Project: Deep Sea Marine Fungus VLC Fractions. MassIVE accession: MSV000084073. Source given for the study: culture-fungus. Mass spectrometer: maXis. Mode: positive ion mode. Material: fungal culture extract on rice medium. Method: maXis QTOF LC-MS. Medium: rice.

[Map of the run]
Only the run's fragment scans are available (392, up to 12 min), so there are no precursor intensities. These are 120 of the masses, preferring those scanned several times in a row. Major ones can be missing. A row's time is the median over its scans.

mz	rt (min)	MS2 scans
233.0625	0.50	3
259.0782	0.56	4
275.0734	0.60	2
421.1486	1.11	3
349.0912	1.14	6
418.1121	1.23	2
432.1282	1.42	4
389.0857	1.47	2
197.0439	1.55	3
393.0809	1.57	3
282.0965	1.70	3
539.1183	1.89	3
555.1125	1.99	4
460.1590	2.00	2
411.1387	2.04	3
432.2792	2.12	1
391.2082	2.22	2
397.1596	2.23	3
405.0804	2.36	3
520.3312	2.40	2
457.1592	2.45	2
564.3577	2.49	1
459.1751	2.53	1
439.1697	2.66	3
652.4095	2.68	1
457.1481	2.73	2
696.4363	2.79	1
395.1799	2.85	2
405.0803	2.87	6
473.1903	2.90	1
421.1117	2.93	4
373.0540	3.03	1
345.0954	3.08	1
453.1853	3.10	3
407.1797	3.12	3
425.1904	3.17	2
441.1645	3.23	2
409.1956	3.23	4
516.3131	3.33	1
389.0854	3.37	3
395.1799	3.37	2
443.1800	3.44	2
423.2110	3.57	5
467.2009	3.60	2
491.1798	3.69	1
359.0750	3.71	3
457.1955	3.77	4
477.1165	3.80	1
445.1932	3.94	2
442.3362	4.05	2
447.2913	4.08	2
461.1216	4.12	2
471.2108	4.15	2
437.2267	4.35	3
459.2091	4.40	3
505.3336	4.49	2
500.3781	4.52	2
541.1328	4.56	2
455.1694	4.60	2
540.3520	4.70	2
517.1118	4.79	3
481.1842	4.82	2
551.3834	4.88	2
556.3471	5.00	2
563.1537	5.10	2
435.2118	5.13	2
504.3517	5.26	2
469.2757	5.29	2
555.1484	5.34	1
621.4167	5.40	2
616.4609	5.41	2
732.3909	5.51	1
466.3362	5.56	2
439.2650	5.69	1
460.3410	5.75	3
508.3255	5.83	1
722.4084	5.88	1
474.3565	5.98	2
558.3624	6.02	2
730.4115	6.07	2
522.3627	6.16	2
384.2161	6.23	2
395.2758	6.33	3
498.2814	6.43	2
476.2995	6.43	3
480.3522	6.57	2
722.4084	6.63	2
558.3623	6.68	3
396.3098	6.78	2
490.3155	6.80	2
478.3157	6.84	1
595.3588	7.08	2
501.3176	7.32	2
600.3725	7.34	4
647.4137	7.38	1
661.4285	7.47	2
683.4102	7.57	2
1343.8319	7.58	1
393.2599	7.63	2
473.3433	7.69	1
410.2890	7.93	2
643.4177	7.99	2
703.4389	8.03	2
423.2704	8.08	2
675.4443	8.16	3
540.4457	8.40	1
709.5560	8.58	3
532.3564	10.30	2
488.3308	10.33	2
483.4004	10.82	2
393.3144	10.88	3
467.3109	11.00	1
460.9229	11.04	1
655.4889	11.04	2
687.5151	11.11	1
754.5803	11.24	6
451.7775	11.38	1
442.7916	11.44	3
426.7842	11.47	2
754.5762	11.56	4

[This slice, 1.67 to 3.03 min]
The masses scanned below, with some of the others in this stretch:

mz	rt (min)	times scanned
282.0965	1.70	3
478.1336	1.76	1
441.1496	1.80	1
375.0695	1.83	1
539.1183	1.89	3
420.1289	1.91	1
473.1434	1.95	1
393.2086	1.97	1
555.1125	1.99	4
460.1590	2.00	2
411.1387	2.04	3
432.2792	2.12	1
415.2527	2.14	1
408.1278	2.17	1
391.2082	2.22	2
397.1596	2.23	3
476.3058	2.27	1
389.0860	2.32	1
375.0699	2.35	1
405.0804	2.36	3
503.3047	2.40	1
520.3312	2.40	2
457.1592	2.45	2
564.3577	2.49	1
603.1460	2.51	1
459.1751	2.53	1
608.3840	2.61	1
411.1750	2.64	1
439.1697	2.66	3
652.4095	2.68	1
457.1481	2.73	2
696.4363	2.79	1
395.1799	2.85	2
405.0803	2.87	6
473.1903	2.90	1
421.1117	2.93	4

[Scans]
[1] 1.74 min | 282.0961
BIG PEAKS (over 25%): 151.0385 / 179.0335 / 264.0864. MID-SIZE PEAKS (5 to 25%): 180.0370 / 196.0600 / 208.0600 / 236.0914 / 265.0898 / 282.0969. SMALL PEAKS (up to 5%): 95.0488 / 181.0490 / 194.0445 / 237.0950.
Likely formula C13H15NO6 ([M+H]+, ion C13H16NO6+). (p = 0.96).
Peaks: m/z 151.0385 C8H7O3+ (C5H9NO3 lost) | m/z 196.0600 C9H10NO4+ (C4H6O2 lost) | m/z 208.0600 C10H10NO4+ (C3H6O2 lost) | m/z 236.0914 C12H14NO4+ (CH2O2 lost) | m/z 264.0864 C13H14NO5+ (H2O lost) | m/z 282.0969 precursor
Ranked candidates for C13H15NO6 [M+H]+: Cc1c(O)c(O)c(O)c2c1C(=O)N(CCCC(=O)O)C2 (in silico) 0.17 | not listed 0.83

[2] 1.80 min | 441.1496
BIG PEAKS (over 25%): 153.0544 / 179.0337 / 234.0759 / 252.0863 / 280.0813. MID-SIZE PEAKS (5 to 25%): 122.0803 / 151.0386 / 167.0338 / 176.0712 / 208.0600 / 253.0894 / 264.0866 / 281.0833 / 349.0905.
By mass alone: 153.0544 C8H9O3+, 122.0803 C4H12NO3+. No confident formula. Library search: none.

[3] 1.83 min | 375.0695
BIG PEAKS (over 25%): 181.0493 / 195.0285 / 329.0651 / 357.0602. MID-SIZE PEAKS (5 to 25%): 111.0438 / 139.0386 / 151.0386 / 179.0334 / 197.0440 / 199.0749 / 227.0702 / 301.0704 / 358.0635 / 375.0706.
Composition C18H15O9+; not identified further. (p = 0.99).
Peaks: m/z 111.0438 C6H7O2+ | m/z 139.0386 C7H7O3+ | m/z 151.0386 C8H7O3+ | m/z 195.0285 C9H7O5+ (C9H8O4 lost) | m/z 197.0440 C9H9O5+ (C9H6O4 lost) | m/z 199.0749 C13H11O2+ (C5H4O7 lost) | m/z 227.0702 C14H11O3+ (C4H4O6 lost) | m/z 301.0704 C16H13O6+ (C2H2O3 lost) | m/z 329.0651 C17H13O7+ (CH2O2 lost) | m/z 357.0602 C18H13O8+ (H2O lost) | m/z 375.0706 precursor

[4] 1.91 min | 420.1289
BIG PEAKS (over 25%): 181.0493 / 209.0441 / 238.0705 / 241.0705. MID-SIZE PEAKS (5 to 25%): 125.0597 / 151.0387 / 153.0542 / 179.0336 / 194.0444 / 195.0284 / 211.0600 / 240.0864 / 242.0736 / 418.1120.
Ranked ion formulas (unconfirmed): C18H22ClF3N3O3+, score 0.68. The first would be C18H21ClF3N3O3 as [M+H]+. Under C18H22ClF3N3O3+: fragments: 241.0705 C9H13ClF3N2+, 153.0542 C8H9O3+, 151.0387 C8H7O3+. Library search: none.

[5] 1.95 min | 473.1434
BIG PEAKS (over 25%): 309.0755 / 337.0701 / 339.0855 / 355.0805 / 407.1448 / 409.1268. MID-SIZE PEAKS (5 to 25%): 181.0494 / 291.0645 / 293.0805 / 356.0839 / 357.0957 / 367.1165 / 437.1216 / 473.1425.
Best ion formula, uncertain: C24H25O10+. (p = 0.57).
Peaks: m/z 291.0645 C18H11O4+ (C6H14O6 lost) | m/z 293.0805 C18H13O4+ (C6H12O6 lost) | m/z 309.0755 C18H13O5+ (C6H12O5 lost) | m/z 337.0701 C19H13O6+ (C5H12O4 lost) | m/z 339.0855 C19H15O6+ (C5H10O4 lost) | m/z 355.0805 C19H15O7+ (C5H10O3 lost) | m/z 357.0957 C19H17O7+ (C5H8O3 lost) | m/z 367.1165 C21H19O6+ (C3H6O4 lost) | m/z 409.1268 C23H21O7+ (CH2O2 + H2O lost) | m/z 437.1216 C24H21O8+ (2 H2O lost) | m/z 473.1425 precursor
Ranked candidates for C24H24O10 [M+H]+: Isatropolone C, CCC(O)C(=O)C1=C2C=C(C)Oc3c4c(c(=O)cc(c32)C1=O)C1(O)C(O4)OC(C)C(OC)C1O 0.12 | not listed 0.88

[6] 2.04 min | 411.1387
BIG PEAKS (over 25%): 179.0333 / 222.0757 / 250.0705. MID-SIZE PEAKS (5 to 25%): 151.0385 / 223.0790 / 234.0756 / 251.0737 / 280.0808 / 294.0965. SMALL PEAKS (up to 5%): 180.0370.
Likely formula C18H22N2O9 ([M+H]+, ion C18H23N2O9+). A better scan would help confirm this. (p = 0.75).
Peaks: m/z 151.0385 C8H7O3+ | m/z 222.0757 C11H12NO4+ (C7H11NO5 lost) | m/z 234.0756 C12H12NO4+ (C6H11NO5 lost) | m/z 250.0705 C12H12NO5+ (C6H11NO4 lost) | m/z 280.0808 C13H14NO6+ (C5H9NO3 lost) | m/z 294.0965 C14H16NO6+ (C4H7NO3 lost)

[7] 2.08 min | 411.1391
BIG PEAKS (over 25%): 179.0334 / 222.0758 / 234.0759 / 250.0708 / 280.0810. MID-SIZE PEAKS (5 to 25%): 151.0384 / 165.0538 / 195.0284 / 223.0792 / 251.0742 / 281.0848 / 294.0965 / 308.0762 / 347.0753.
Best ion formula, uncertain: C18H23N2O9+. A better scan would help confirm this. (p = 0.65).
Peaks: m/z 151.0384 C8H7O3+ | m/z 165.0538 C9H9O3+ | m/z 195.0284 C9H7O5+ | m/z 222.0758 C11H12NO4+ (C7H11NO5 lost) | m/z 234.0759 C12H12NO4+ (C6H11NO5 lost) | m/z 250.0708 C12H12NO5+ (C6H11NO4 lost) | m/z 280.0810 C13H14NO6+ (C5H9NO3 lost) | m/z 294.0965 C14H16NO6+ (C4H7NO3 lost) | m/z 308.0762 C14H14NO7+ (C4H9NO2 lost) | m/z 347.0753 C17H15O8+

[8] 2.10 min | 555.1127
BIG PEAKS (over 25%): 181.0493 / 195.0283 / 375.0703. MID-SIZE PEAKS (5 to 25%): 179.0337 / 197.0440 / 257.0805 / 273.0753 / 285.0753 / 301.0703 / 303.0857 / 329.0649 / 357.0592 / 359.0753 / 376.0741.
Ranked ion formulas (unconfirmed): C27H23O13+, score 0.83. Under C27H23O13+: fragment formulas: 375.0703 C18H15O9+, 359.0753 C18H15O8+, 357.0592 C18H13O8+, 329.0649 C17H13O7+, 303.0857 C16H15O6+, 301.0703 C16H13O6+, 285.0753 C16H13O5+, 273.0753 C15H13O5+, 257.0805 C15H13O4+, 197.0440 C9H9O5+, 195.0283 C9H7O5+. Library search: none.

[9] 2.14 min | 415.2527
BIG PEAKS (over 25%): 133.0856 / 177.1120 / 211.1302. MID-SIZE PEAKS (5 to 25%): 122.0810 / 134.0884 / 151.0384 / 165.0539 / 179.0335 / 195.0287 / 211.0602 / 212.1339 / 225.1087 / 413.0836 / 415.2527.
Best ion formula, uncertain: C18H39O10+.

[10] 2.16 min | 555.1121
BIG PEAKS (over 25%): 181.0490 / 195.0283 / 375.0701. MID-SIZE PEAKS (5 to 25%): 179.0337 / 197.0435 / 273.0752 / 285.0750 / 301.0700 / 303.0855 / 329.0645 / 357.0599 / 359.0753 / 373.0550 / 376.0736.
Ranked ion formulas (unconfirmed): C27H23O13+, score 0.88. Under C27H23O13+: assigned ions: 375.0701 C18H15O9+, 373.0550 C18H13O9+, 359.0753 C18H15O8+, 357.0599 C18H13O8+, 329.0645 C17H13O7+, 303.0855 C16H15O6+, 301.0700 C16H13O6+, 285.0750 C16H13O5+, 273.0752 C15H13O5+, 197.0435 C9H9O5+, 195.0283 C9H7O5+. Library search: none.

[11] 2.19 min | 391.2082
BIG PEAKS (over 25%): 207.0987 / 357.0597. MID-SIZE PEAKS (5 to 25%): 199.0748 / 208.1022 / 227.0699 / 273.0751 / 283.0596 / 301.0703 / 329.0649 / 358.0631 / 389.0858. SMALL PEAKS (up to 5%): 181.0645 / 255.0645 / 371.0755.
Composition C20H32NaO6+; not identified further. Much of the strong signal is not assigned to this ion.

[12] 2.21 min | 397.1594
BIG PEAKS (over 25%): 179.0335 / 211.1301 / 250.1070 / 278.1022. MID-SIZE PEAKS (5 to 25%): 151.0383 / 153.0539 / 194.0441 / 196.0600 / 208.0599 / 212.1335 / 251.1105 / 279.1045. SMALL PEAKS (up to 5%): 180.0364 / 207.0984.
Likely formula C18H24N2O8 ([M+H]+, ion C18H25N2O8+). (p = 0.93). Class: Carboxylic acids and derivatives.
Peaks: m/z 151.0383 C8H7O3+ | m/z 153.0539 C8H9O3+ | m/z 194.0441 C9H8NO4+ | m/z 196.0600 C9H10NO4+ | m/z 208.0599 C10H10NO4+ (C8H15NO4 lost) | m/z 250.1070 C13H16NO4+ (C5H9NO4 lost) | m/z 278.1022 C14H16NO5+ (C4H9NO3 lost)
Ranked candidates for C18H24N2O8 [M+H]+: Cc1c(O)c(O)c(O)c2c1C(=O)N(C(C(=O)NC(C(=O)O)C(C)O)C(C)C)C2 (in silico) 0.19 | not listed 0.81

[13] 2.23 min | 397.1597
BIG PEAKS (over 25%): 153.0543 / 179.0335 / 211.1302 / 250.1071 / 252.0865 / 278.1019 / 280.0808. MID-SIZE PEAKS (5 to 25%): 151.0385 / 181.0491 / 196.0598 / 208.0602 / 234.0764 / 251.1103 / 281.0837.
Likely formula C18H24N2O8 ([M+H]+, ion C18H25N2O8+). (p = 0.83).
Peaks: m/z 151.0385 C8H7O3+ | m/z 153.0543 C8H9O3+ | m/z 196.0598 C9H10NO4+ | m/z 208.0602 C10H10NO4+ (C8H15NO4 lost) | m/z 250.1071 C13H16NO4+ (C5H9NO4 lost) | m/z 252.0865 C12H14NO5+ (C6H11NO3 lost) | m/z 278.1019 C14H16NO5+ (C4H9NO3 lost) | m/z 280.0808 C13H14NO6+ (C5H11NO2 lost)

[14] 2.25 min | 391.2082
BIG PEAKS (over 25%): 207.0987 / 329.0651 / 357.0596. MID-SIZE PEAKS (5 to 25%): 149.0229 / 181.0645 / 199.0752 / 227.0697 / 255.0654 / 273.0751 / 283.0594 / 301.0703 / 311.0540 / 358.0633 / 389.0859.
Composition C20H32NaO6+; not identified further. Much of the strong signal is not assigned to this ion.

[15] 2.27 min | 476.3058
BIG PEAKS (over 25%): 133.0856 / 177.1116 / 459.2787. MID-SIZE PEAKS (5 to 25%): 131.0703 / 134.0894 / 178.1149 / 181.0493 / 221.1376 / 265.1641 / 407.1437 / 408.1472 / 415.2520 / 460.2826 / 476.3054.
Likely decaethylene glycol, OCCOCCOCCOCCOCCOCCOCCOCCOCCOCCO (C20H42O11, [M+NH4]+). (p = 0.84). Class: Organooxygen compounds.
Peaks: m/z 131.0703 C6H11O3+ | m/z 133.0856 C6H13O3+ from *CCOCCOCCO | m/z 177.1116 C8H17O4+ from *CCOCCOCCOCCO | m/z 221.1376 C10H21O5+ from *CCOCCOCCOCCOCCO | m/z 415.2520 C18H39O10+ from *OCCOCCOCCOCCOCCOCCOCCOCCOCCO | m/z 459.2787 C20H43O11+ (NH3 lost) | m/z 476.3054 precursor
Ranked candidates for C20H42O11 [M+NH4]+: decaethylene glycol, OCCOCCOCCOCCOCCOCCOCCOCCOCCOCCO 0.84 | not listed 0.16

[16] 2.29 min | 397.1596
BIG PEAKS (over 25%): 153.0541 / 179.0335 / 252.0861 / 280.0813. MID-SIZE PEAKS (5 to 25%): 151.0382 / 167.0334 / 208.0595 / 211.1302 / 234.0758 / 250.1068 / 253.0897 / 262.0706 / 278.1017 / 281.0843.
Likely formula C18H24N2O8 ([M+H]+, ion C18H25N2O8+). (p = 0.84).
Peaks: m/z 151.0382 C8H7O3+ | m/z 153.0541 C8H9O3+ | m/z 167.0334 C8H7O4+ | m/z 208.0595 C10H10NO4+ (C8H15NO4 lost) | m/z 234.0758 C12H12NO4+ (C6H13NO4 lost) | m/z 250.1068 C13H16NO4+ (C5H9NO4 lost) | m/z 252.0861 C12H14NO5+ (C6H11NO3 lost) | m/z 262.0706 C13H12NO5+ (C5H13NO3 lost) | m/z 278.1017 C14H16NO5+ (C4H9NO3 lost) | m/z 280.0813 C13H14NO6+ (C5H11NO2 lost)

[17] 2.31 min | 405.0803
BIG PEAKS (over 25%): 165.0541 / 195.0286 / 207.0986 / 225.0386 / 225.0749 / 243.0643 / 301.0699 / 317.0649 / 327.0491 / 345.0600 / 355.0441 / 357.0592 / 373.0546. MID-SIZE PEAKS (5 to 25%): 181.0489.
Likely formula C19H16O10 ([M+H]+, ion C19H17O10+). (p = 0.84).
Peaks: m/z 165.0541 C9H9O3+ | m/z 195.0286 C9H7O5+ | m/z 225.0386 C10H9O6+ (C9H8O4 lost) | m/z 225.0749 C11H13O5+ (C8H4O5 lost) | m/z 243.0643 C14H11O4+ (C5H6O6 lost) | m/z 301.0699 C16H13O6+ (C3H4O4 lost) | m/z 317.0649 C16H13O7+ (C3H4O3 lost) | m/z 327.0491 C17H11O7+ (C2H6O3 lost) | m/z 345.0600 C17H13O8+ (C2H4O2 lost) | m/z 355.0441 C18H11O8+ | m/z 357.0592 C18H13O8+ (CH4O2 lost) | m/z 373.0546 C18H13O9+ (CH4O lost)

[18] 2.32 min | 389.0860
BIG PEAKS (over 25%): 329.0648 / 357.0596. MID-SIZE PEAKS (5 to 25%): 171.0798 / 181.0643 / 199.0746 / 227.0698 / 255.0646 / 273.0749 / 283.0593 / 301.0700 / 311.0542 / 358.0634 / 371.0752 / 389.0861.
Likely formula C19H16O9 ([M+H]+, ion C19H17O9+). (p = 0.89).
Peaks: m/z 171.0798 C12H11O+ | m/z 199.0746 C13H11O2+ (C6H6O7 lost) | m/z 227.0698 C14H11O3+ (C5H6O6 lost) | m/z 255.0646 C15H11O4+ (C4H6O5 lost) | m/z 273.0749 C15H13O5+ (C4H4O4 lost) | m/z 283.0593 C16H11O5+ (C3H6O4 lost) | m/z 301.0700 C16H13O6+ (C3H4O3 lost) | m/z 311.0542 C17H11O6+ (C2H6O3 lost) | m/z 329.0648 C17H13O7+ (C2H4O2 lost) | m/z 357.0596 C18H13O8+ (CH4O lost) | m/z 371.0752 C19H15O8+ (H2O lost) | m/z 389.0861 precursor

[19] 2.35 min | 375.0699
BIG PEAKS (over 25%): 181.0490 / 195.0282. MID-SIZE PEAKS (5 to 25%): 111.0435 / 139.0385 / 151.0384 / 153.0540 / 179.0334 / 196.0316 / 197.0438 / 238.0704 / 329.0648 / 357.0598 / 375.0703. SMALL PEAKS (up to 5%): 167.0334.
Likely formula C18H14O9 ([M+H]+, ion C18H15O9+). (p = 0.91).
Peaks: m/z 111.0435 C6H7O2+ | m/z 139.0385 C7H7O3+ | m/z 151.0384 C8H7O3+ | m/z 153.0540 C8H9O3+ | m/z 167.0334 C8H7O4+ | m/z 195.0282 C9H7O5+ (C9H8O4 lost) | m/z 197.0438 C9H9O5+ (C9H6O4 lost) | m/z 329.0648 C17H13O7+ (CH2O2 lost) | m/z 357.0598 C18H13O8+ (H2O lost) | m/z 375.0703 precursor

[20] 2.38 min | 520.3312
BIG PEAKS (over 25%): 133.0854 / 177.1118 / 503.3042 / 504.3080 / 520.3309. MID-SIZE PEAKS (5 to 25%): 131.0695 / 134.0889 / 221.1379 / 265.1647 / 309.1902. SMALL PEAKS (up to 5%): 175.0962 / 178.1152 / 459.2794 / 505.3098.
Likely undecaethylene glycol, OCCOCCOCCOCCOCCOCCOCCOCCOCCOCCOCCO (C22H46O12, [M+NH4]+). (p = 0.83). Class: Organooxygen compounds.
Peaks: m/z 131.0695 C6H11O3+ | m/z 133.0854 C6H13O3+ from *CCOCCOCCO | m/z 175.0962 C8H15O4+ | m/z 177.1118 C8H17O4+ from *CCOCCOCCOCCO | m/z 221.1379 C10H21O5+ from *CCOCCOCCOCCOCCO | m/z 459.2794 C20H43O11+ from *OCCOCCOCCOCCOCCOCCOCCOCCOCCOCCO | m/z 503.3042 C22H47O12+ (NH3 lost) | m/z 520.3309 precursor
Ranked candidates for C22H46O12 [M+NH4]+: undecaethylene glycol, OCCOCCOCCOCCOCCOCCOCCOCCOCCOCCOCCO 0.83 | not listed 0.17

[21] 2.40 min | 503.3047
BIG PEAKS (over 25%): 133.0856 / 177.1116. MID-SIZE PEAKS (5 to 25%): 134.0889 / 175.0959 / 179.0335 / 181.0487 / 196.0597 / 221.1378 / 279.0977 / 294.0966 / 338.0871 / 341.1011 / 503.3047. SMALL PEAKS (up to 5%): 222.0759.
Elutes with scan 20, and the two masses fit one molecule, C22H46O12, as [M+NH4]+ there and [M+H]+ here. Likely undecaethylene glycol, OCCOCCOCCOCCOCCOCCOCCOCCOCCOCCOCCO (C22H46O12, [M+H]+). (p = 0.85). Class: Organooxygen compounds.
Peaks: m/z 133.0856 C6H13O3+ from *CCOCCOCCO | m/z 175.0959 C8H15O4+ | m/z 177.1116 C8H17O4+ from *CCOCCOCCOCCO | m/z 221.1378 C10H21O5+ from *CCOCCOCCOCCOCCO | m/z 503.3047 precursor
Ranked candidates for C22H46O12 [M+H]+: undecaethylene glycol, OCCOCCOCCOCCOCCOCCOCCOCCOCCOCCOCCO 0.85 | not listed 0.15

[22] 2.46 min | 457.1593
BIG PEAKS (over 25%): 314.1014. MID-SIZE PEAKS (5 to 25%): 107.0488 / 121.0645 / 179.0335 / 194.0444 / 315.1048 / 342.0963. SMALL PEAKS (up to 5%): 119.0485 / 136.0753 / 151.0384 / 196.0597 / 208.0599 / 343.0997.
By mass alone: 121.0645 C8H9O+, 107.0488 C7H7O+. No confident formula. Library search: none.

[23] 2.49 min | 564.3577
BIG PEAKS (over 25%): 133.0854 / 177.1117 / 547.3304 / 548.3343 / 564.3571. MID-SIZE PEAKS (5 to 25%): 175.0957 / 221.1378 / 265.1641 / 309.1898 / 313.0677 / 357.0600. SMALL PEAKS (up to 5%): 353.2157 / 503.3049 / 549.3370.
Likely dodecaethylene glycol, OCCOCCOCCOCCOCCOCCOCCOCCOCCOCCOCCOCCO (C24H50O13, [M+NH4]+). (p = 0.79). Class: Organooxygen compounds.
Peaks: m/z 133.0854 C6H13O3+ from *CCOCCOCCO | m/z 175.0957 C8H15O4+ | m/z 177.1117 C8H17O4+ from *CCOCCOCCOCCO | m/z 221.1378 C10H21O5+ from *CCOCCOCCOCCOCCO | m/z 265.1641 C12H25O6+ from *CCOCCOCCOCCOCCOCCO | m/z 309.1898 C14H29O7+ from *CCOCCOCCOCCOCCOCCOCCO | m/z 503.3049 C22H47O12+ from *OCCOCCOCCOCCOCCOCCOCCOCCOCCOCCOCCO | m/z 547.3304 C24H51O13+ (NH3 lost) | m/z 564.3571 precursor
Ranked candidates for C24H50O13 [M+NH4]+: dodecaethylene glycol, OCCOCCOCCOCCOCCOCCOCCOCCOCCOCCOCCOCCO 0.79 | not listed 0.21

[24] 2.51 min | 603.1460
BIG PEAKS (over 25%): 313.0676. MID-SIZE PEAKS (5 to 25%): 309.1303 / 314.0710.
Composition C30H28NaO12+; not identified further. (p = 0.98). Class: Flavonoids.
Peaks: m/z 313.0676 C15H14NaO6+

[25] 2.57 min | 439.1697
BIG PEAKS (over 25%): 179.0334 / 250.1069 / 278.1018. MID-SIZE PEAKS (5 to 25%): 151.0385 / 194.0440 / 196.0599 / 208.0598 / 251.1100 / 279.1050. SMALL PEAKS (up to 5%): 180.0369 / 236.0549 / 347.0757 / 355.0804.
Best ion formula, uncertain: C20H27N2O9+. A better scan would help confirm this. (p = 0.72).
Peaks: m/z 151.0385 C8H7O3+ | m/z 194.0440 C9H8NO4+ | m/z 196.0599 C9H10NO4+ | m/z 208.0598 C10H10NO4+ | m/z 250.1069 C13H16NO4+ (C7H11NO5 lost) | m/z 278.1018 C14H16NO5+ (C6H11NO4 lost)

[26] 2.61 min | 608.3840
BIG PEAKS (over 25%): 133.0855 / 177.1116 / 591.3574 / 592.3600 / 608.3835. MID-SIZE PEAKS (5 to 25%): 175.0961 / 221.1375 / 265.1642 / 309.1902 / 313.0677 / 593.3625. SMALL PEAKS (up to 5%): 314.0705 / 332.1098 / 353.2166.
Likely HO-PEG13-OH, OCCOCCOCCOCCOCCOCCOCCOCCOCCOCCOCCOCCOCCO (C26H54O14, [M+NH4]+). (p = 0.83). Class: Organooxygen compounds.
Peaks: m/z 133.0855 C6H13O3+ from *CCOCCOCCO | m/z 175.0961 C8H15O4+ | m/z 177.1116 C8H17O4+ from *CCOCCOCCOCCO | m/z 221.1375 C10H21O5+ from *CCOCCOCCOCCOCCO | m/z 265.1642 C12H25O6+ from *CCOCCOCCOCCOCCOCCO | m/z 309.1902 C14H29O7+ from *CCOCCOCCOCCOCCOCCOCCO | m/z 591.3574 C26H55O14+ (NH3 lost) | m/z 608.3835 precursor
Ranked candidates for C26H54O14 [M+NH4]+: HO-PEG13-OH, OCCOCCOCCOCCOCCOCCOCCOCCOCCOCCOCCOCCOCCO 0.83 | not listed 0.17

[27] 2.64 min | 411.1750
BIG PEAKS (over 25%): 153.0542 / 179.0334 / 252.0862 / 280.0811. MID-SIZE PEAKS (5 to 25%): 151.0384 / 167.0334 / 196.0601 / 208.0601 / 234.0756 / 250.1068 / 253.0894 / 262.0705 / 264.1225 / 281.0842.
Likely formula C19H26N2O8 ([M+H]+, ion C19H27N2O8+). (p = 0.96). Class: Carboxylic acids and derivatives.
Peaks: m/z 151.0384 C8H7O3+ | m/z 153.0542 C8H9O3+ | m/z 167.0334 C8H7O4+ | m/z 196.0601 C9H10NO4+ | m/z 208.0601 C10H10NO4+ | m/z 234.0756 C12H12NO4+ (C7H15NO4 lost) | m/z 250.1068 C13H16NO4+ (C6H11NO4 lost) | m/z 252.0862 C12H14NO5+ (C7H13NO3 lost) | m/z 262.0705 C13H12NO5+ (C6H15NO3 lost) | m/z 264.1225 C14H18NO4+ (C5H9NO4 lost) | m/z 280.0811 C13H14NO6+ (C6H13NO2 lost)

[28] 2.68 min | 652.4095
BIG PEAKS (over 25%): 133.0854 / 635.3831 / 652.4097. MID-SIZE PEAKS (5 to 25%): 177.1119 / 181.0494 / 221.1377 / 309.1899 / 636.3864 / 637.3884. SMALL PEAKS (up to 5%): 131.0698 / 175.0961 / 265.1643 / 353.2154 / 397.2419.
Likely HO-PEG14-OH, OCCOCCOCCOCCOCCOCCOCCOCCOCCOCCOCCOCCOCCOCCO (C28H58O15, [M+NH4]+). (p = 0.81). Class: Organooxygen compounds.
Peaks: m/z 133.0854 C6H13O3+ from *CCOCCOCCO | m/z 175.0961 C8H15O4+ | m/z 177.1119 C8H17O4+ from *CCOCCOCCOCCO | m/z 221.1377 C10H21O5+ from *CCOCCOCCOCCOCCO | m/z 265.1643 C12H25O6+ from *CCOCCOCCOCCOCCOCCO | m/z 309.1899 C14H29O7+ from *CCOCCOCCOCCOCCOCCOCCO | m/z 353.2154 C16H33O8+ from *CCOCCOCCOCCOCCOCCOCCOCCO | m/z 635.3831 C28H59O15+ (NH3 lost) | m/z 652.4097 precursor
Ranked candidates for C28H58O15 [M+NH4]+: HO-PEG14-OH, OCCOCCOCCOCCOCCOCCOCCOCCOCCOCCOCCOCCOCCOCCO 0.81 | not listed 0.19

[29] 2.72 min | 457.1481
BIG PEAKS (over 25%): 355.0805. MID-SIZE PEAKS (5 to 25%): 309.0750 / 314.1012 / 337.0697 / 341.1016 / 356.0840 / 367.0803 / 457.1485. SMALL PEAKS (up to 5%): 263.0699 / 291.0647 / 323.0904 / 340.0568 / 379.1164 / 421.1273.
Likely formula C24H24O9 ([M+H]+, ion C24H25O9+). (p = 0.78).
Peaks: m/z 263.0699 C17H11O3+ (C7H14O6 lost) | m/z 309.0750 C18H13O5+ (C6H12O4 lost) | m/z 337.0697 C19H13O6+ (C5H12O3 lost) | m/z 341.1016 C19H17O6+ (C5H8O3 lost) | m/z 355.0805 C19H15O7+ (C5H10O2 lost) | m/z 367.0803 C20H15O7+ (C4H10O2 lost) | m/z 457.1485 precursor

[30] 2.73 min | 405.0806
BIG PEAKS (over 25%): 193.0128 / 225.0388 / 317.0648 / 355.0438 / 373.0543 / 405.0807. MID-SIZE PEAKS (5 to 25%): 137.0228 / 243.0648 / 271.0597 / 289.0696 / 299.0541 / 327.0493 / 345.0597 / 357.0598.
Likely formula C19H16O10 ([M+H]+, ion C19H17O10+). (p = 0.87).
Peaks: m/z 137.0228 C7H5O3+ | m/z 193.0128 C9H5O5+ | m/z 225.0388 C10H9O6+ (C9H8O4 lost) | m/z 243.0648 C14H11O4+ (C5H6O6 lost) | m/z 271.0597 C15H11O5+ (C4H6O5 lost) | m/z 289.0696 C15H13O6+ (C4H4O4 lost) | m/z 299.0541 C16H11O6+ (C3H6O4 lost) | m/z 317.0648 C16H13O7+ (C3H4O3 lost) | m/z 327.0493 C17H11O7+ (C2H6O3 lost) | m/z 345.0597 C17H13O8+ (C2H4O2 lost) | m/z 355.0438 C18H11O8+ | m/z 357.0598 C18H13O8+ (CH4O2 lost) | m/z 373.0543 C18H13O9+ (CH4O lost) | m/z 405.0807 precursor

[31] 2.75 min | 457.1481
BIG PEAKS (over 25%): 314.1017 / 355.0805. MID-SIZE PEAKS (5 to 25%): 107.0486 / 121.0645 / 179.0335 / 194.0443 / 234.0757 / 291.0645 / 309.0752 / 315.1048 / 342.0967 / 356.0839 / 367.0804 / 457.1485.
Likely formula C24H24O9 ([M+H]+, ion C24H25O9+). (p = 0.76).
Peaks: m/z 107.0486 C7H7O+ | m/z 121.0645 C8H9O+ | m/z 291.0645 C18H11O4+ (C6H14O5 lost) | m/z 309.0752 C18H13O5+ (C6H12O4 lost) | m/z 355.0805 C19H15O7+ (C5H10O2 lost) | m/z 367.0804 C20H15O7+ (C4H10O2 lost) | m/z 457.1485 precursor

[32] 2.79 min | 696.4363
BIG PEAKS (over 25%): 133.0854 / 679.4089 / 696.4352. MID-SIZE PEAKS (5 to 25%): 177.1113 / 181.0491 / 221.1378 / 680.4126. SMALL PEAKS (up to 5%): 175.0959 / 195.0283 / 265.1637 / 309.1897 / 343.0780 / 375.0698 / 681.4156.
[M+NH4]+ of C30H62O16; best candidate, uncertain: HO-PEG15-OH, OCCOCCOCCOCCOCCOCCOCCOCCOCCOCCOCCOCCOCCOCCOCCO. (p = 0.59). Class: Organooxygen compounds.
Peaks: m/z 133.0854 C6H13O3+ | m/z 175.0959 C8H15O4+ | m/z 177.1113 C8H17O4+ | m/z 195.0283 C9H7O5+ | m/z 221.1378 C10H21O5+ | m/z 265.1637 C12H25O6+ | m/z 309.1897 C14H29O7+ | m/z 679.4089 C30H63O16+ (NH3 lost) | m/z 696.4352 precursor
Ranked candidates for C30H62O16 [M+NH4]+: HO-PEG15-OH, OCCOCCOCCOCCOCCOCCOCCOCCOCCOCCOCCOCCOCCOCCOCCO 0.59 | CCOC(O)COCCOCCOCCOCCOCCOCCOCCOCCOCCOCCOCCOCCOCCO 0.03 | not listed 0.38

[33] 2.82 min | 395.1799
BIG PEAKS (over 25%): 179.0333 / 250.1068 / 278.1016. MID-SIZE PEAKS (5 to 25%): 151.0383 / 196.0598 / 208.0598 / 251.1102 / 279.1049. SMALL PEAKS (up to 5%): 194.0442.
Likely formula C19H26N2O7 ([M+H]+, ion C19H27N2O7+). (p = 0.96). Class: Carboxylic acids and derivatives.
Peaks: m/z 151.0383 C8H7O3+ | m/z 194.0442 C9H8NO4+ | m/z 196.0598 C9H10NO4+ (C10H17NO3 lost) | m/z 208.0598 C10H10NO4+ (C9H17NO3 lost) | m/z 250.1068 C13H16NO4+ (C6H11NO3 lost) | m/z 278.1016 C14H16NO5+ (C5H11NO2 lost)

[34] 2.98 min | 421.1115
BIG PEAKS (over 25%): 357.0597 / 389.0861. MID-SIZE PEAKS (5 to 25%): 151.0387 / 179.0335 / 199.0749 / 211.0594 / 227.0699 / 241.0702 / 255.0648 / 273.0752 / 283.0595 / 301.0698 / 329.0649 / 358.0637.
Likely formula C20H20O10 ([M+H]+, ion C20H21O10+). (p = 0.97).
Peaks: m/z 151.0387 C8H7O3+ | m/z 199.0749 C13H11O2+ | m/z 211.0594 C10H11O5+ | m/z 227.0699 C14H11O3+ (C6H10O7 lost) | m/z 241.0702 C11H13O6+ (C9H8O4 lost) | m/z 255.0648 C15H11O4+ (C5H10O6 lost) | m/z 273.0752 C15H13O5+ (C5H8O5 lost) | m/z 283.0595 C16H11O5+ (C4H10O5 lost) | m/z 301.0698 C16H13O6+ (C4H8O4 lost) | m/z 329.0649 C17H13O7+ (C3H8O3 lost) | m/z 357.0597 C18H13O8+ | m/z 389.0861 C19H17O9+ (CH4O lost)

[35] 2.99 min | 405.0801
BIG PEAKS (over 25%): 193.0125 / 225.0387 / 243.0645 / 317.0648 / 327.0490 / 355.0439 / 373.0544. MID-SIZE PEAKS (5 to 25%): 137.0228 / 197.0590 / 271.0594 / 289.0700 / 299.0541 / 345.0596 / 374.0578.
Composition C19H17O10+; not identified further. (p = 0.97).
Peaks: m/z 137.0228 C7H5O3+ | m/z 193.0125 C9H5O5+ | m/z 197.0590 C13H9O2+ | m/z 225.0387 C10H9O6+ (C9H8O4 lost) | m/z 243.0645 C14H11O4+ (C5H6O6 lost) | m/z 271.0594 C15H11O5+ (C4H6O5 lost) | m/z 289.0700 C15H13O6+ (C4H4O4 lost) | m/z 299.0541 C16H11O6+ (C3H6O4 lost) | m/z 317.0648 C16H13O7+ (C3H4O3 lost) | m/z 327.0490 C17H11O7+ (C2H6O3 lost) | m/z 345.0596 C17H13O8+ (C2H4O2 lost) | m/z 355.0439 C18H11O8+ | m/z 373.0544 C18H13O9+ (CH4O lost)

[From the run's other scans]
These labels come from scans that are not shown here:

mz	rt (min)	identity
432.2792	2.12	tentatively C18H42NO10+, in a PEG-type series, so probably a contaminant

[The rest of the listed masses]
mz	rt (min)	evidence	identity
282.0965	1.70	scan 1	probably C13H15NO6 [M+H]+
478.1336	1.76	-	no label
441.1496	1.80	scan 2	no label
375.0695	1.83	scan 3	C18H15O9+
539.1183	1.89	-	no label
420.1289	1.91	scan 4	no label
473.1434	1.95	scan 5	tentatively C24H25O10+
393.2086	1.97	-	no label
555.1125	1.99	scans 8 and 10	no label
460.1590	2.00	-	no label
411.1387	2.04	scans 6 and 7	probably C18H22N2O9 [M+H]+
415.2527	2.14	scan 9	tentatively C18H39O10+
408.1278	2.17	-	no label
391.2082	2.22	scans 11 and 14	probably C20H32NaO6+ (the spectrum may be mixed)
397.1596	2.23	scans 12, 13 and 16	probably C18H24N2O8 [M+H]+
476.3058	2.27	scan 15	likely decaethylene glycol, C20H42O11 [M+NH4]+, usually a lab contaminant
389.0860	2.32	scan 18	probably C19H16O9 [M+H]+
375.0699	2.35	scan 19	probably C18H14O9 [M+H]+
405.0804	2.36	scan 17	probably C19H16O10 [M+H]+
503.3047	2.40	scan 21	likely undecaethylene glycol, C22H46O12 [M+H]+, usually a lab contaminant
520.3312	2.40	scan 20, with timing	probably [M+NH4]+ of the molecule that gives 503.3047 (likely undecaethylene glycol), usually a lab contaminant
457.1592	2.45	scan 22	no label
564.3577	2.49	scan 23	likely dodecaethylene glycol, C24H50O13 [M+NH4]+, usually a lab contaminant
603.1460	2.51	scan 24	C30H28NaO12+
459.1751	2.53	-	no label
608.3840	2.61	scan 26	likely HO-PEG13-OH, C26H54O14 [M+NH4]+, usually a lab contaminant
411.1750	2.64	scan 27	probably C19H26N2O8 [M+H]+
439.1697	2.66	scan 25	tentatively C20H27N2O9+
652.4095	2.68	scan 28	likely HO-PEG14-OH, C28H58O15 [M+NH4]+, usually a lab contaminant
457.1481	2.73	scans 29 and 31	probably C24H24O9 [M+H]+
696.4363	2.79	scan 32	tentatively HO-PEG15-OH, C30H62O16 [M+NH4]+, usually a lab contaminant
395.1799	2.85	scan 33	probably C19H26N2O7 [M+H]+
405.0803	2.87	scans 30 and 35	probably C19H16O10 [M+H]+
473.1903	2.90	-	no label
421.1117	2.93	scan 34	probably C20H20O10 [M+H]+

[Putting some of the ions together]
- At 2.40 min, 2 masses probably come from one molecule, likely undecaethylene glycol (C22H46O12), usually a lab contaminant: 503.3047 [M+H]+ and 520.3312 [M+NH4]+.